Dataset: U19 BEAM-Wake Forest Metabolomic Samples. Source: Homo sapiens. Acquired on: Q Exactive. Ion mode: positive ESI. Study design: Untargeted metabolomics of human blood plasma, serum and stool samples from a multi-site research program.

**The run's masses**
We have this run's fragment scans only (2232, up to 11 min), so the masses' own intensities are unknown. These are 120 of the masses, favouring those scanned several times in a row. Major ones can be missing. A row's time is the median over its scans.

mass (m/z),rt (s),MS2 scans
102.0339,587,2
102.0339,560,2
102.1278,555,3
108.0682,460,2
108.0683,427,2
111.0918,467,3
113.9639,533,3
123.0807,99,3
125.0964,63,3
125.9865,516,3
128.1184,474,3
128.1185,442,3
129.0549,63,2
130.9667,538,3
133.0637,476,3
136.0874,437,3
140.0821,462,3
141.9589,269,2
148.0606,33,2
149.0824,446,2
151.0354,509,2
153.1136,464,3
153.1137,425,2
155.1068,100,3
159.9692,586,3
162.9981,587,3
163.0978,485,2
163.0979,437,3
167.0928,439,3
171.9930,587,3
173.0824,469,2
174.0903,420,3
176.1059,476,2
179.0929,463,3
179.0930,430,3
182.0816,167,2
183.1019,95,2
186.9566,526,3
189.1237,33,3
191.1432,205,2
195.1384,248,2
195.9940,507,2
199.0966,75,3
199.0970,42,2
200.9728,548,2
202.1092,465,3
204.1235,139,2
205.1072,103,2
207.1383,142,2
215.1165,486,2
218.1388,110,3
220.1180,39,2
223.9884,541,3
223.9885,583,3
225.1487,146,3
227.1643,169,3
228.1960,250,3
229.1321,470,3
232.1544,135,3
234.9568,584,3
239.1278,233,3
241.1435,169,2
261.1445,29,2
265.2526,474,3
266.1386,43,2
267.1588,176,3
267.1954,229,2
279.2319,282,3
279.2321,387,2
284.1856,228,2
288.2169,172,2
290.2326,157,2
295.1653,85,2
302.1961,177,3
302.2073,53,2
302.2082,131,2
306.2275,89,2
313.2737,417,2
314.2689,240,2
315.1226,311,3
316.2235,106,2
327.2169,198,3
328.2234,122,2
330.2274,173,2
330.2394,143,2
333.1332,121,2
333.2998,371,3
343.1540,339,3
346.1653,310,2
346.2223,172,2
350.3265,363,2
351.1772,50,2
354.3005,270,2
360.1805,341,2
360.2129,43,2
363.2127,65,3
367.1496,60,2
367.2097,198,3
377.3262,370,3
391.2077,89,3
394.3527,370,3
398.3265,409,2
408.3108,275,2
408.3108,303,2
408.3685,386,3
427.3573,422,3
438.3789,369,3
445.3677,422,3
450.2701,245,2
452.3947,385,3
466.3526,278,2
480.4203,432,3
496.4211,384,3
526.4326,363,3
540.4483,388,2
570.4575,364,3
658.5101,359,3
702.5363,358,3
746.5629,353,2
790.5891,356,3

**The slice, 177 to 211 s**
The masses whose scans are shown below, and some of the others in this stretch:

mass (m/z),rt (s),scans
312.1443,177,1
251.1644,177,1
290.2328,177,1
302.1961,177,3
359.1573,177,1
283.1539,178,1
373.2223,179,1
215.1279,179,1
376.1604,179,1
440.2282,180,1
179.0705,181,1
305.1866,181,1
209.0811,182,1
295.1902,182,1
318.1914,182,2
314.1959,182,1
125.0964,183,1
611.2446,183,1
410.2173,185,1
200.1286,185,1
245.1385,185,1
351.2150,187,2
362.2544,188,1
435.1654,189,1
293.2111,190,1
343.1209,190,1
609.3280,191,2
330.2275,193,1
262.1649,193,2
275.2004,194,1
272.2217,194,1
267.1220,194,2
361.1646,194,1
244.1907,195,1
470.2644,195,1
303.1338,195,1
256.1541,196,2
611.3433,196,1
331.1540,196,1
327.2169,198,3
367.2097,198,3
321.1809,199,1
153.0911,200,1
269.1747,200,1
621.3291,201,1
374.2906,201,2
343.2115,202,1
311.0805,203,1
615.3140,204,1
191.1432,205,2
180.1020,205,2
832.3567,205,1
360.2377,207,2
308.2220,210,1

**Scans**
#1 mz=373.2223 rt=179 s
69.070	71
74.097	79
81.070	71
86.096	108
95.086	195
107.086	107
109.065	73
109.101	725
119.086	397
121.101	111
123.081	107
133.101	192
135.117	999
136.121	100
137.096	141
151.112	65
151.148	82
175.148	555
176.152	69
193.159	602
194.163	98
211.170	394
[M+H]+ of C19H32O7; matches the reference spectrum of CC1=C(CCC(C)OC2OC(CO)C(O)C(O)C2O)C(C)(C)CC(=O)C1. Stereochemistry is not determined.
Fragment ions:
81.070 C6H9+
95.086 C7H11+
107.086 C8H11+
109.065 C7H9O+
109.101 C8H13+
119.086 C9H11+
121.101 C9H13+
123.081 C8H11O+
133.101 C10H13+
135.117 C10H15+
137.096 C9H13O+
151.112 C10H15O+
151.148 C11H19+
175.148 C13H19+ (loss of C6H14O7)
193.159 C13H21O+ (loss of C6H12O6)
211.170 C13H23O2+ (loss of C6H10O5)

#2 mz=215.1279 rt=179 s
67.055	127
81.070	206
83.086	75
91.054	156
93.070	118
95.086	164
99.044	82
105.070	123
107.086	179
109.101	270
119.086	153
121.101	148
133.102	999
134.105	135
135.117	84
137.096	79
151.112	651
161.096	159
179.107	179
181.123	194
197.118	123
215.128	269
A weak lead: FA 11:2;O2, C11H18O4, [M+H]+.
Fragment ions:
67.055 C5H7+ (loss of C6H12O4)
81.070 C6H9+ (loss of C5H10O4)
83.086 C6H11+ (loss of C5H8O4)
91.054 C7H7+
93.070 C7H9+ (loss of C4H10O4)
95.086 C7H11+ (loss of C4H8O4)
99.044 C5H7O2+ (loss of C6H12O2)
105.070 C8H9+
107.086 C8H11+ (loss of C3H8O4)
109.101 C8H13+ (loss of C3H6O4)
119.086 C9H11+
121.101 C9H13+ (loss of C2H6O4)
133.102 C10H13+
135.117 C10H15+ (loss of CH4O4)
137.096 C9H13O+ (loss of C2H6O3)
151.112 C10H15O+ (loss of CH2O2 + H2O)
161.096 C11H13O+ (loss of 3 H2O)
179.107 C11H15O2+ (loss of 2 H2O)
197.118 C11H17O3+ (loss of H2O)
215.128 C11H19O4+ (precursor)

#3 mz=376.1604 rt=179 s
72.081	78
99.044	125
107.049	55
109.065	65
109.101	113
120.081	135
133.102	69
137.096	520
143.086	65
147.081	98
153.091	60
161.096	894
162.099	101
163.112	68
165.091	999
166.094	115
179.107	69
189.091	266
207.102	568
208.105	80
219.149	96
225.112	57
Ion formula C16H26NO9+; adduct and structure open.
Fragment ions:
99.044 C5H7O2+
107.049 C7H7O+
109.065 C7H9O+
109.101 C8H13+
133.102 C10H13+
137.096 C9H13O+
143.086 C11H11+
147.081 C10H11O+
153.091 C9H13O2+
161.096 C11H13O+
163.112 C11H15O+
165.091 C10H13O2+
179.107 C11H15O2+ (loss of C5H11NO7)
189.091 C12H13O2+
207.102 C12H15O3+ (loss of C4H11NO6)
225.112 C12H17O4+ (loss of C4H9NO5)

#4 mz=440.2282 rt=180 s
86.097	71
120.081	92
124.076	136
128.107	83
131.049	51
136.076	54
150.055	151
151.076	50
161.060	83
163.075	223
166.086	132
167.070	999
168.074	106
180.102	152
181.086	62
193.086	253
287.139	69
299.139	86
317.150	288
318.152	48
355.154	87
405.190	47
[M+NH4]+ of C22H30O8; best candidate, uncertain: 5,5'-Dimethoxysecoisolariciresinol, COc1cc(CC(CO)C(CO)Cc2cc(OC)c(O)c(OC)c2)cc(OC)c1O.
Fragment ions:
131.049 C9H7O+
150.055 C8H8NO2+
151.076 C9H11O2+
161.060 C10H9O2+
163.075 C10H11O2+
166.086 C9H12NO2+
167.070 C9H11O3+
180.102 C10H14NO2+
181.086 C10H13O3+
193.086 C11H13O3+
355.154 C21H23O5+
Ranked candidates for C22H30O8 [M+NH4]+:
5,5'-Dimethoxysecoisolariciresinol, COc1cc(CC(CO)C(CO)Cc2cc(OC)c(O)c(OC)c2)cc(OC)c1O 52%
COc1cc(CC(O)C(O)CC(O)CCc2cc(OC)c(O)c(OC)c2)ccc1O 4%
something else 44%

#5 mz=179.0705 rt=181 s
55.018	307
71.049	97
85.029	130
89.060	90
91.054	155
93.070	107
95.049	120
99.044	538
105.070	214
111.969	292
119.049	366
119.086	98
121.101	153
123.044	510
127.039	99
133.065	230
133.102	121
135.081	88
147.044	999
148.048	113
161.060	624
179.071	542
Ion formula C10H11O3+; adduct and structure open.
Fragment ions:
55.018 C3H3O+ (loss of C7H8O2)
71.049 C4H7O+ (loss of C6H4O2)
85.029 C4H5O2+ (loss of C6H6O)
91.054 C7H7+ (loss of C3H4O3)
93.070 C7H9+ (loss of C3H2O3)
95.049 C6H7O+ (loss of C4H4O2)
99.044 C5H7O2+ (loss of C5H4O)
105.070 C8H9+ (loss of C2H2O3)
119.049 C8H7O+ (loss of C2H4O2)
123.044 C7H7O2+ (loss of C3H4O)
127.039 C6H7O3+ (loss of C4H4)
133.065 C9H9O+ (loss of CH2O2)
135.081 C9H11O+ (loss of CO2)
147.044 C9H7O2+ (loss of CH4O)
161.060 C10H9O2+ (loss of H2O)
179.071 C10H11O3+ (precursor)

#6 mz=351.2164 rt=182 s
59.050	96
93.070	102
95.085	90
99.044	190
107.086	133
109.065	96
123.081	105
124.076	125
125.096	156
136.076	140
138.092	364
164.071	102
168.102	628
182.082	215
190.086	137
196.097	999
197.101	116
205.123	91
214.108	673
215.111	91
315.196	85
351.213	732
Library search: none. No confident formula. By mass alone: 138.092 C8H12NO+, 136.076 C8H10NO+, 125.096 C8H13O+, 124.076 C7H10NO+, 123.081 C8H11O+, 109.065 C7H9O+, 107.086 C8H11+, 99.044 C5H7O2+, 95.085 C7H11+, 93.070 C7H9+, 59.050 C3H7O+.

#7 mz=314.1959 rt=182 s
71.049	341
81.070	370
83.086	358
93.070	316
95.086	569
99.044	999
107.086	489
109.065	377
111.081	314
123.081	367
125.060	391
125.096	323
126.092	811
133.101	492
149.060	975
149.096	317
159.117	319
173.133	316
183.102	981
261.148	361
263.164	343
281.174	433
Tentative composition C16H28NO5+.
Fragment ions:
71.049 C4H7O+
81.070 C6H9+
83.086 C6H11+
93.070 C7H9+
95.086 C7H11+
99.044 C5H7O2+
107.086 C8H11+
109.065 C7H9O+
111.081 C7H11O+
123.081 C8H11O+ (loss of C8H17NO4)
125.060 C7H9O2+ (loss of C9H19NO3)
125.096 C8H13O+ (loss of C8H15NO4)
133.101 C10H13+ (loss of C6H15NO5)
149.060 C9H9O2+
149.096 C10H13O+ (loss of C6H15NO4)
159.117 C12H15+
173.133 C13H17+
183.102 C10H15O3+ (loss of C6H13NO2)
261.148 C16H21O3+ (loss of 2 H2O + NH3)

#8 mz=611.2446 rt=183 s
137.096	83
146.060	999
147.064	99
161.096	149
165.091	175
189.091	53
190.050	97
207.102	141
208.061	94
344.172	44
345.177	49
Likely formula C28H35NO13 ([M+NH4]+, ion C28H39N2O13+).
Fragment ions:
137.096 C9H13O+
146.060 C9H8NO+
161.096 C11H13O+
165.091 C10H13O2+
189.091 C12H13O2+
190.050 C10H8NO3+
207.102 C12H15O3+
208.061 C10H10NO4+
344.172 C16H26NO7+
345.177 C13H29O10+
Ranked candidates for C28H35NO13 [M+NH4]+:
CC(=CC=CCC(C)C(O)CC(=O)O)C(=O)OCC1OC(OC2(C(=O)O)CC(=O)Nc3ccccc32)C(O)C(O)C1O 41%
something else 59%

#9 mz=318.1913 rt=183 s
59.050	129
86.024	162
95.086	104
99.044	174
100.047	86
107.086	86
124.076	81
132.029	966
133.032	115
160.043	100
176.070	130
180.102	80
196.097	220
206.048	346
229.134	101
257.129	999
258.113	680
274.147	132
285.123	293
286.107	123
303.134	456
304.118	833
Ion formula C15H28NO6+; adduct and structure open. A better scan would help confirm this. Much of the strong signal is not assigned to this ion.

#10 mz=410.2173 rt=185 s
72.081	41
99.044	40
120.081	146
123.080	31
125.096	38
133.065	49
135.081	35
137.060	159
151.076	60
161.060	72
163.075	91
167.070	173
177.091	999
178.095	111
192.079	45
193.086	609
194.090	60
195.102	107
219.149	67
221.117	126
Likely formula C21H28O7 ([M+NH4]+, ion C21H32NO7+).
Fragment ions:
133.065 C9H9O+
137.060 C8H9O2+
151.076 C9H11O2+
161.060 C10H9O2+
163.075 C10H11O2+
167.070 C9H11O3+
177.091 C11H13O2+
193.086 C11H13O3+
195.102 C11H15O3+
221.117 C13H17O3+ (loss of C8H15NO4)

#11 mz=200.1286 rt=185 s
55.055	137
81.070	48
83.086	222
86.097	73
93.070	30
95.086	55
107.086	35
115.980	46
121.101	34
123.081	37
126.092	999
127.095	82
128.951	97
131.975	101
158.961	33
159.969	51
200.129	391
Ion formula C10H18NO3+; adduct and structure open.
Fragment ions:
55.055 C4H7+ (loss of C6H11NO3)
81.070 C6H9+ (loss of C4H9NO3)
83.086 C6H11+ (loss of C4H7NO3)
86.097 C5H12N+ (loss of C5H6O3)
95.086 C7H11+ (loss of C3H7NO3)
126.092 C7H12NO+ (loss of C3H6O2)
200.129 C10H18NO3+ (precursor)

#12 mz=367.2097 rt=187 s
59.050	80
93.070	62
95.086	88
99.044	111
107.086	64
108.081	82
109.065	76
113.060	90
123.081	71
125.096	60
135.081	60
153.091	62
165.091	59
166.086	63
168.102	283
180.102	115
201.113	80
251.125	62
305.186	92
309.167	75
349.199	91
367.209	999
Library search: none. No confident formula. Precursor loses H2O to 349.199. By mass alone: 168.102 C9H14NO2+, 166.086 C9H12NO2+, 165.091 C10H13O2+, 153.091 C9H13O2+, 135.081 C9H11O+, 125.096 C8H13O+, 123.081 C8H11O+, 113.060 C6H9O2+, 109.065 C7H9O+, 108.081 C7H10N+, 107.086 C8H11+, 99.044 C5H7O2+, 95.086 C7H11+, 93.070 C7H9+, 59.050 C3H7O+.

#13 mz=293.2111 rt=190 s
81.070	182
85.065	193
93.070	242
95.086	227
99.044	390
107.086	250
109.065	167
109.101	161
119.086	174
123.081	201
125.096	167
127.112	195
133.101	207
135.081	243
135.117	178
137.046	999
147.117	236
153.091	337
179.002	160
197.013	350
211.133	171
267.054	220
Likely formula C18H28O3 ([M+H]+, ion C18H29O3+).
Fragment ions:
81.070 C6H9+
85.065 C5H9O+
93.070 C7H9+
95.086 C7H11+ (loss of C11H18O3)
99.044 C5H7O2+ (loss of C13H22O)
107.086 C8H11+ (loss of C10H18O3)
109.065 C7H9O+ (loss of C11H20O2)
109.101 C8H13+ (loss of C10H16O3)
119.086 C9H11+ (loss of C9H18O3)
123.081 C8H11O+ (loss of C10H18O2)
125.096 C8H13O+ (loss of C10H16O2)
127.112 C8H15O+ (loss of C10H14O2)
133.101 C10H13+ (loss of C8H16O3)
135.081 C9H11O+ (loss of C9H18O2)
135.117 C10H15+ (loss of C8H14O3)
147.117 C11H15+ (loss of C7H14O3)
153.091 C9H13O2+ (loss of C9H16O)
211.133 C12H19O3+ (loss of C6H10)

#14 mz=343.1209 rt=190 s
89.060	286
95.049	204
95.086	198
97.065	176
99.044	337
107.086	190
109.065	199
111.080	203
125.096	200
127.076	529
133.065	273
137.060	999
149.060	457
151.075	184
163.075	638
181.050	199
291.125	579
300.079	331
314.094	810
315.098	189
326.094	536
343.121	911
Likely formula C19H19ClN2O2 ([M+H]+, ion C19H20ClN2O2+).
Fragment ions:
95.049 C6H7O+
95.086 C7H11+
97.065 C6H9O+
99.044 C5H7O2+
107.086 C8H11+
109.065 C7H9O+
111.080 C7H11O+
125.096 C8H13O+
127.076 C7H11O2+
133.065 C9H9O+
137.060 C8H9O2+
149.060 C9H9O2+ (loss of C10H11ClN2)
151.075 C9H11O2+ (loss of C10H9ClN2)
163.075 C10H11O2+ (loss of C9H9ClN2)
300.079 C17H15ClNO2+ (loss of C2H5N)
314.094 C18H17ClNO2+ (loss of CH3N)
326.094 C19H17ClNO2+ (loss of NH3)
343.121 C19H20ClN2O2+ (precursor)

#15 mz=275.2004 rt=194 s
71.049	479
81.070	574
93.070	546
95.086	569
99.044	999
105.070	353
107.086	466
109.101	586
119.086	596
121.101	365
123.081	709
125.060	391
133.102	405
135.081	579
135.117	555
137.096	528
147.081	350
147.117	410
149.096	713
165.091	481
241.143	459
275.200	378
Comes out with scan 13, and together they fit one molecule, C18H28O3, as [M+H]+ there and [M+H-H2O]+ here. The ion is then C18H27O2+.
Fragment ions:
71.049 C4H7O+
81.070 C6H9+ (loss of C12H18O2)
93.070 C7H9+ (loss of C11H18O2)
95.086 C7H11+ (loss of C11H16O2)
99.044 C5H7O2+ (loss of C13H20)
105.070 C8H9+ (loss of C10H18O2)
107.086 C8H11+ (loss of C10H16O2)
109.101 C8H13+ (loss of C10H14O2)
119.086 C9H11+ (loss of C9H16O2)
121.101 C9H13+ (loss of C9H14O2)
123.081 C8H11O+ (loss of C10H16O)
125.060 C7H9O2+ (loss of C11H18)
133.102 C10H13+ (loss of C8H14O2)
135.081 C9H11O+ (loss of C9H16O)
135.117 C10H15+ (loss of C8H12O2)
137.096 C9H13O+ (loss of C9H14O)
147.081 C10H11O+ (loss of C8H16O)
147.117 C11H15+ (loss of C7H12O2)
149.096 C10H13O+ (loss of C8H14O)
165.091 C10H13O2+ (loss of C8H14)
275.200 C18H27O2+ (precursor)

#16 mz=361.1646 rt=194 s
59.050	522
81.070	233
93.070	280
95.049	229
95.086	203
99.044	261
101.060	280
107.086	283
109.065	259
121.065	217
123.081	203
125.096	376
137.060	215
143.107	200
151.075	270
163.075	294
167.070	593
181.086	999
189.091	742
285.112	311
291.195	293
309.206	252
Ion formula C20H25O6+; adduct and structure open.
Fragment ions:
59.050 C3H7O+
81.070 C6H9+
93.070 C7H9+
95.049 C6H7O+
95.086 C7H11+
99.044 C5H7O2+
101.060 C5H9O2+
107.086 C8H11+
109.065 C7H9O+
121.065 C8H9O+
123.081 C8H11O+
125.096 C8H13O+
137.060 C8H9O2+
143.107 C8H15O2+
151.075 C9H11O2+
163.075 C10H11O2+ (loss of C10H14O4)
167.070 C9H11O3+ (loss of C11H14O3)
181.086 C10H13O3+ (loss of C10H12O3)
189.091 C12H13O2+ (loss of C8H12O4)
285.112 C17H17O4+ (loss of C3H8O2)

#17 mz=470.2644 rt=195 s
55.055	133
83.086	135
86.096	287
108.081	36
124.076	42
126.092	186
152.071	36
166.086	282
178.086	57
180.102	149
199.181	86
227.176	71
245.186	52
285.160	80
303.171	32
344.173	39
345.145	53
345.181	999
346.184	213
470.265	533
Ion formula C26H36N3O5+; adduct and structure open. May be an in-source fragment.
Fragment ions:
55.055 C4H7+
83.086 C6H11+
86.096 C5H12N+
124.076 C7H10NO+
126.092 C7H12NO+
166.086 C9H12NO2+
178.086 C10H12NO2+
180.102 C10H14NO2+
199.181 C11H23N2O+
227.176 C12H23N2O2+
245.186 C12H25N2O3+
285.160 C17H21N2O2+ (loss of C9H15NO3)
345.145 C18H21N2O5+ (loss of C8H15N)
345.181 C19H25N2O4+ (loss of C7H11NO)
470.265 C26H36N3O5+ (precursor)

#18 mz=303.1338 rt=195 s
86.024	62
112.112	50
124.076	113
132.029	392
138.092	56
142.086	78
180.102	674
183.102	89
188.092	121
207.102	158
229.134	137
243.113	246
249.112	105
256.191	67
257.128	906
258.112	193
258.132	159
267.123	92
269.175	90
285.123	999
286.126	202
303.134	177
Ion formula C16H19N2O4+; adduct and structure open.
Fragment ions:
86.024 C3H4NO2+
112.112 C7H14N+ (loss of C9H5NO4)
124.076 C7H10NO+ (loss of C9H9NO3)
132.029 C4H6NO4+ (loss of C12H13N)
138.092 C8H12NO+ (loss of C8H7NO3)
142.086 C7H12NO2+ (loss of C9H7NO2)
180.102 C10H14NO2+ (loss of C6H5NO2)
183.102 C10H15O3+ (loss of C6H4N2O)
188.092 C8H14NO4+ (loss of C8H5N)
207.102 C12H15O3+ (loss of C4H4N2O)
229.134 C14H17N2O+ (loss of C2H2O3)
243.113 C14H15N2O2+ (loss of C2H4O2)
249.112 C14H17O4+ (loss of C2H2N2)
257.128 C15H17N2O2+ (loss of CH2O2)
258.112 C15H16NO3+ (loss of CH3NO)
285.123 C16H17N2O3+ (loss of H2O)
303.134 C16H19N2O4+ (precursor)

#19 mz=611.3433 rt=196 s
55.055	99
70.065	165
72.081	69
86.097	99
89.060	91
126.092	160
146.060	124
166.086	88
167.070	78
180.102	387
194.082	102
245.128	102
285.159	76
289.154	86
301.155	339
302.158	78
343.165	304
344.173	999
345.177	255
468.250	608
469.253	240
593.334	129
Likely formula C33H46N4O7 ([M+H]+, ion C33H47N4O7+). Class: Tetrapyrroles and derivatives.
Fragment ions:
55.055 C4H7+
70.065 C4H8N+
72.081 C4H10N+
86.097 C5H12N+
126.092 C7H12NO+
146.060 C9H8NO+
166.086 C9H12NO2+
167.070 C9H11O3+
180.102 C10H14NO2+
194.082 C10H12NO3+
245.128 C14H17N2O2+
289.154 C16H21N2O3+
301.155 C17H21N2O3+
343.165 C19H23N2O4+
344.173 C19H24N2O4+•
468.250 C26H34N3O5+ (loss of C7H13NO2)
593.334 C33H45N4O6+ (loss of H2O)

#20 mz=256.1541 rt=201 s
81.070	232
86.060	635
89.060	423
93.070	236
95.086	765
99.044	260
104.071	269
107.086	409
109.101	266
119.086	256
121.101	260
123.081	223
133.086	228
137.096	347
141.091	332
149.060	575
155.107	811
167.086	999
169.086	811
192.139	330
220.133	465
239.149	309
Tentative composition C13H22NO4+.
Fragment ions:
81.070 C6H9+ (loss of C7H13NO4)
86.060 C4H8NO+ (loss of C9H14O3)
89.060 C4H9O2+ (loss of C9H13NO2)
93.070 C7H9+ (loss of C6H13NO4)
95.086 C7H11+ (loss of C6H11NO4)
99.044 C5H7O2+ (loss of C8H15NO2)
104.071 C4H10NO2+ (loss of C9H12O2)
107.086 C8H11+ (loss of C5H11NO4)
109.101 C8H13+ (loss of C5H9NO4)
119.086 C9H11+ (loss of C4H11NO4)
121.101 C9H13+ (loss of C4H9NO4)
123.081 C8H11O+ (loss of C5H11NO3)
133.086 C6H13O3+ (loss of C7H9NO)
137.096 C9H13O+ (loss of C4H9NO3)
141.091 C8H13O2+ (loss of C5H9NO2)
155.107 C9H15O2+ (loss of C4H7NO2)
167.086 C13H11+
169.086 C9H13O3+ (loss of C4H9NO)
192.139 C12H18NO+ (loss of CH2O2 + H2O)
220.133 C13H18NO2+ (loss of 2 H2O)

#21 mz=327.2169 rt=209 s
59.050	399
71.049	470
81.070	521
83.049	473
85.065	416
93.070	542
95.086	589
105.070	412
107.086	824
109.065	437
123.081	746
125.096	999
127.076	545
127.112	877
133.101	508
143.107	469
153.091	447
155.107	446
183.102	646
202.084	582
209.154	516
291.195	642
Likely formula C18H30O5 ([M+H]+, ion C18H31O5+).
Fragment ions:
59.050 C3H7O+
71.049 C4H7O+
81.070 C6H9+
83.049 C5H7O+
85.065 C5H9O+
93.070 C7H9+
95.086 C7H11+
105.070 C8H9+
107.086 C8H11+
109.065 C7H9O+
123.081 C8H11O+
125.096 C8H13O+
127.076 C7H11O2+
127.112 C8H15O+
133.101 C10H13+ (loss of C8H18O5)
143.107 C8H15O2+ (loss of C10H16O3)
153.091 C9H13O2+ (loss of C9H18O3)
155.107 C9H15O2+ (loss of C9H16O3)
183.102 C10H15O3+ (loss of C8H16O2)
209.154 C13H21O2+ (loss of C5H10O3)
291.195 C18H27O3+ (loss of 2 H2O)

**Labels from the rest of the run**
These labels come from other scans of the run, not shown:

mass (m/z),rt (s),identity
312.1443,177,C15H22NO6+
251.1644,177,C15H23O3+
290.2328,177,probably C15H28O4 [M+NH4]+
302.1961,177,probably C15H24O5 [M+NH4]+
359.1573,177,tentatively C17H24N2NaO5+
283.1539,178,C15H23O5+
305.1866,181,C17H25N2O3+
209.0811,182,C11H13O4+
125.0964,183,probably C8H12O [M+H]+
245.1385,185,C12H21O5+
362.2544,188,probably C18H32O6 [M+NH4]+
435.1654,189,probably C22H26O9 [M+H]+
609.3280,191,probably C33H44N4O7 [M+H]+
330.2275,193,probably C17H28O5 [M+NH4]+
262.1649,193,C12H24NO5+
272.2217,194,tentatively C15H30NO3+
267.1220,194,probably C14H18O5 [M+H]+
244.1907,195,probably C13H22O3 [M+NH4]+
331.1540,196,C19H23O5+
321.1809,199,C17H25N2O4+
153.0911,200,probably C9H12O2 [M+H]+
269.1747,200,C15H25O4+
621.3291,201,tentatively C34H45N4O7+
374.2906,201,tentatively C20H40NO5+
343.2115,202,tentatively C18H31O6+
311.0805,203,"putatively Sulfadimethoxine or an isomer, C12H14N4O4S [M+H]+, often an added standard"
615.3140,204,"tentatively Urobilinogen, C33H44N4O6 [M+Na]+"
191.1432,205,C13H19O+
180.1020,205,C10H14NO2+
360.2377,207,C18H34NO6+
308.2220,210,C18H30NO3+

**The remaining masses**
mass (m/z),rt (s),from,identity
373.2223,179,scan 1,"putatively CC1=C(CCC(C)OC2OC(CO)C(O)C(O)C2O)C(C)(C)CC(=O)C1 or an isomer, C19H32O7 [M+H]+"
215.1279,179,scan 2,"tentatively FA 11:2;O2, C11H18O4 [M+H]+"
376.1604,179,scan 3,C16H26NO9+
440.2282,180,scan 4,"tentatively 5,5'-Dimethoxysecoisolariciresinol, C22H30O8 [M+NH4]+"
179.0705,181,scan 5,C10H11O3+
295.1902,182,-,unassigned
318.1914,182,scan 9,probably C15H28NO6+ (the spectrum may be mixed)
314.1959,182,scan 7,tentatively C16H28NO5+
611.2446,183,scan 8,probably C28H35NO13 [M+NH4]+
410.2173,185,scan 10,probably C21H28O7 [M+NH4]+
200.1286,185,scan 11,C10H18NO3+
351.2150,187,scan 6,unassigned
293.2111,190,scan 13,probably C18H28O3 [M+H]+
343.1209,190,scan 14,probably C19H19ClN2O2 [M+H]+
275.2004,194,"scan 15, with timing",probably [M+H-H2O]+ of the molecule that gives 293.2111 (C18H28O3)
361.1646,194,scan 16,C20H25O6+
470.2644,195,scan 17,probably C26H36N3O5+
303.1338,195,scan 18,C16H19N2O4+
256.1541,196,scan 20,tentatively C13H22NO4+
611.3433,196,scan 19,probably C33H46N4O7 [M+H]+
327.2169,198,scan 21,probably C18H30O5 [M+H]+
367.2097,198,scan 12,unassigned
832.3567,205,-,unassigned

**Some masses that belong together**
- At 190 s, 2 masses probably come from one molecule, C18H28O3: 293.2111 [M+H]+ and 275.2004 [M+H-H2O]+.